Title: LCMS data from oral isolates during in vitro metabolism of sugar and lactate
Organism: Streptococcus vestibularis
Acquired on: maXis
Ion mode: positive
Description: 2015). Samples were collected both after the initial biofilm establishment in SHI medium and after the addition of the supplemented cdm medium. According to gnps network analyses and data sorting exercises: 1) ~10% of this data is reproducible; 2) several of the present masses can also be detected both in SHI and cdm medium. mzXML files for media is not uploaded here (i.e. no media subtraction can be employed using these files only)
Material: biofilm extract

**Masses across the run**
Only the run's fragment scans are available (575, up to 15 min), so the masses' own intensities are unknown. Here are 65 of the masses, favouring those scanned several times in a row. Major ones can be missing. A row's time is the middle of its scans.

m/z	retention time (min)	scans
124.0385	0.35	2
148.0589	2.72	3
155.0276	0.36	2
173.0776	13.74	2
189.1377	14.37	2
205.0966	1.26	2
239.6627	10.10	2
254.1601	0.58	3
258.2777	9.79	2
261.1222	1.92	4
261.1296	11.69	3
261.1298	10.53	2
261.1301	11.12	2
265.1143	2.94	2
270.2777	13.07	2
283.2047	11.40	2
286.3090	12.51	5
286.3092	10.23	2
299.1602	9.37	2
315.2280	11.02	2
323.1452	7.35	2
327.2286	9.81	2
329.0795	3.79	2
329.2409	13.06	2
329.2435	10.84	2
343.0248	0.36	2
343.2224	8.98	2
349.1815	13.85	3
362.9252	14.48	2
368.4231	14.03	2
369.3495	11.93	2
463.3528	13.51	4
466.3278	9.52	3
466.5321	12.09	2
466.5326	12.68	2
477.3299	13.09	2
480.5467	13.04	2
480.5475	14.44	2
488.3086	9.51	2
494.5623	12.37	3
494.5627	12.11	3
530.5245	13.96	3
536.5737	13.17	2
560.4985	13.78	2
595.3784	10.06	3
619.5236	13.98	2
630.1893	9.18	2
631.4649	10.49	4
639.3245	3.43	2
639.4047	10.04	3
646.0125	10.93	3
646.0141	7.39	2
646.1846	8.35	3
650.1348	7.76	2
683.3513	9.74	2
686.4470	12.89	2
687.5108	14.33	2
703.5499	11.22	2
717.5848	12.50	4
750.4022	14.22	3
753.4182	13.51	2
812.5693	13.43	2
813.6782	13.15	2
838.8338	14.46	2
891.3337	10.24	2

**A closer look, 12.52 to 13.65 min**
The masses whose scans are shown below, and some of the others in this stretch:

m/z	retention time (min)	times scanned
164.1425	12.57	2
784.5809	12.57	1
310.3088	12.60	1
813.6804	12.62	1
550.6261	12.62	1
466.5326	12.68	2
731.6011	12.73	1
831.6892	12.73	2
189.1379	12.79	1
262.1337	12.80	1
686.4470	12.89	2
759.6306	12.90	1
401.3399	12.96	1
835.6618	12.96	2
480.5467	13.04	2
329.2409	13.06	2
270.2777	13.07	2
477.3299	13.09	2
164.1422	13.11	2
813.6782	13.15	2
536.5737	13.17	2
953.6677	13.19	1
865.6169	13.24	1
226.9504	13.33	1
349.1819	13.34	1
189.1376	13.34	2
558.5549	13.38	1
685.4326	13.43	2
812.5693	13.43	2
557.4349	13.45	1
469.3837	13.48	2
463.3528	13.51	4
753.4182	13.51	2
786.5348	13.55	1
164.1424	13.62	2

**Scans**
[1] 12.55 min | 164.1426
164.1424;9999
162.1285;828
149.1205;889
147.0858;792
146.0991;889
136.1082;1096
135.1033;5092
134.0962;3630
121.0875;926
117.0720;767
Tentative composition C11H18N+. (p = 0.55).
Peaks: 134.0962 C9H12N+ (loss of C2H6) | 164.1424 C11H18N+ (precursor)

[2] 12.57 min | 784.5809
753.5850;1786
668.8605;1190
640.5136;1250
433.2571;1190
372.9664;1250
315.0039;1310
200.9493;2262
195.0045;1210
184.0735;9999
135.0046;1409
Tentatively the lipid PC 36:3 (C44H82NO8P, [M+H]+). (p = 0.56).
Peaks: 195.0045 C5H8O6P+

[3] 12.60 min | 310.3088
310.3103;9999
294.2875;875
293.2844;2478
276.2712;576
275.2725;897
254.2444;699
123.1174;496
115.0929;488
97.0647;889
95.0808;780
Tentatively the lipid FA 20:1 amide (C20H39NO, [M+H]+). A better scan would help confirm this. (p = 0.58).
Peaks: 97.0647 C6H9O+ | 123.1174 C9H15+ (loss of C11H25NO) | 254.2444 C16H32NO+ (loss of C4H8) | 275.2725 C20H35+ (loss of H2O + NH3) | 276.2712 C19H34N+ | 293.2844 C20H37O+ (loss of NH3) | 310.3103 C20H40NO+ (precursor)

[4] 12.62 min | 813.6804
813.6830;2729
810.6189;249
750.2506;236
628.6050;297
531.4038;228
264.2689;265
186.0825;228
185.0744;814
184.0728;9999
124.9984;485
Likely the lipid SM 42:2;O2 (C47H93N2O6P, [M+H]+). (p = 0.90).
Peaks: 184.0728 C5H15NO4P+ | 813.6830 C47H94N2O6P+ (precursor)

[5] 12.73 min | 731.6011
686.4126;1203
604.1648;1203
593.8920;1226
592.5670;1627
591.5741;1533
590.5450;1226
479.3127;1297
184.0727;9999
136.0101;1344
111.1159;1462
Tentative composition C41H84N2O6P+. A better scan would help confirm this. (p = 0.82).
Peaks: 111.1159 C8H15+ | 184.0727 C5H15NO4P+ | 592.5670 C38H74NO3+ (loss of C3H10NO3P)

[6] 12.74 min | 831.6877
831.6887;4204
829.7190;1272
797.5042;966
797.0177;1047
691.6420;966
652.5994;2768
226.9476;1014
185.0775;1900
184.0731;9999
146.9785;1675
Tentative composition C47H96N2O7P+. A better scan would help confirm this. (p = 0.67).
Peaks: 184.0731 C5H15NO4P+ | 831.6887 C47H96N2O7P+ (precursor)

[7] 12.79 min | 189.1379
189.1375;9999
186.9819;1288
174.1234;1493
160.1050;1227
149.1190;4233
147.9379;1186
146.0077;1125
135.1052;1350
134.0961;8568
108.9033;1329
Composition C12H17N2+; not identified further. A better scan would help confirm this. (p = 0.96).
Peaks: 134.0961 C9H12N+ (loss of C3H5N) | 189.1375 C12H17N2+ (precursor)

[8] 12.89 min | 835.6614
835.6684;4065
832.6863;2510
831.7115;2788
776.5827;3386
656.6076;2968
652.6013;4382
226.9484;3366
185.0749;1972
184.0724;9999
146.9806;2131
Tentative composition C49H92N2O6P+. A better scan would help confirm this.

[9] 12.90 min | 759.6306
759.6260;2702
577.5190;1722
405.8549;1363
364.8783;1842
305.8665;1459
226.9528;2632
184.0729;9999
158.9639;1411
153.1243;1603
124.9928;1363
Tentative composition C43H88N2O6P+. A better scan would help confirm this. Much of the strong signal is not assigned to this ion.

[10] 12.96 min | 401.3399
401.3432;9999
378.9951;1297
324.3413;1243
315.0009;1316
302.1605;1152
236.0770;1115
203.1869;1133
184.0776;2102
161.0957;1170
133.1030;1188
Tentative composition C27H45O2+. A better scan would help confirm this.

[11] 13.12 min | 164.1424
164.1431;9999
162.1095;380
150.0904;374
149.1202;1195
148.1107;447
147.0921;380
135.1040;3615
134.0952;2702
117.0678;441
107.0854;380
C11H18N+; most likely C11H17N as [M+H]+. No structure assigned. (p = 0.94).
Peaks: 107.0854 C8H11+ (loss of C3H7N) | 134.0952 C9H12N+ (loss of C2H6) | 148.1107 C10H14N+ (loss of CH4) | 164.1431 C11H18N+ (precursor)

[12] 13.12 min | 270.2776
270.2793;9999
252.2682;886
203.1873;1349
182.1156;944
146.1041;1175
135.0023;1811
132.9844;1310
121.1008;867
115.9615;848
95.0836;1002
Tentative composition C17H36NO+. A better scan would help confirm this.

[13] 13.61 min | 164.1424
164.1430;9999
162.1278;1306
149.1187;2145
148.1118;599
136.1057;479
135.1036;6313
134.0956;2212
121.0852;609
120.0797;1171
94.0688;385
C11H18N+; most likely C11H17N as [M+H]+. No structure assigned. (p = 0.97). Likely class: Pyridines and derivatives.
Peaks: 120.0797 C8H10N+ (loss of C3H8) | 134.0956 C9H12N+ (loss of C2H6) | 148.1118 C10H14N+ (loss of CH4) | 164.1430 C11H18N+ (precursor)

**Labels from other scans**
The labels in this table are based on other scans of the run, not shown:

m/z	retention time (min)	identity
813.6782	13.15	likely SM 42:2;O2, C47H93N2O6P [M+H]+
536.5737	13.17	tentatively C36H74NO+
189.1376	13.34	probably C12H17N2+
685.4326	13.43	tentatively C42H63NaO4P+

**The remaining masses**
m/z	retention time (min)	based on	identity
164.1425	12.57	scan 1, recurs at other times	tentatively C11H18N+ (perhaps background, or a peak's tail)
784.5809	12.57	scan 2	tentatively PC 36:3, C44H82NO8P [M+H]+
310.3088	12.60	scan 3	tentatively FA 20:1 amide, C20H39NO [M+H]+
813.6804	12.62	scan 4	likely SM 42:2;O2, C47H93N2O6P [M+H]+
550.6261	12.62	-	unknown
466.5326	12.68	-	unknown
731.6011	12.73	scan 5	tentatively C41H84N2O6P+
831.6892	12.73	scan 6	tentatively C47H96N2O7P+
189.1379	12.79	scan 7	probably C12H17N2+
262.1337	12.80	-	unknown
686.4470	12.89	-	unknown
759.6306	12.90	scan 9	tentatively C43H88N2O6P+ (the spectrum may be mixed)
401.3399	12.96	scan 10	tentatively C27H45O2+
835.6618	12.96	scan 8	tentatively C49H92N2O6P+
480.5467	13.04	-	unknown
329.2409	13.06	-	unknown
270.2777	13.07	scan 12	tentatively C17H36NO+
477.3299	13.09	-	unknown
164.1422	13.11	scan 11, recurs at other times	probably C11H17N [M+H]+ (perhaps background, or a peak's tail)
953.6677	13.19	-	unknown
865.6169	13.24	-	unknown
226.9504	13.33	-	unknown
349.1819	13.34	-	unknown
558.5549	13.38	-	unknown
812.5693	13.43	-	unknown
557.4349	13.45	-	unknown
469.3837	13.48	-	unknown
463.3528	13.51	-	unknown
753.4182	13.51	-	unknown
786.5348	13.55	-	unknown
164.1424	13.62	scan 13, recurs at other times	probably C11H17N [M+H]+ (perhaps background, or a peak's tail)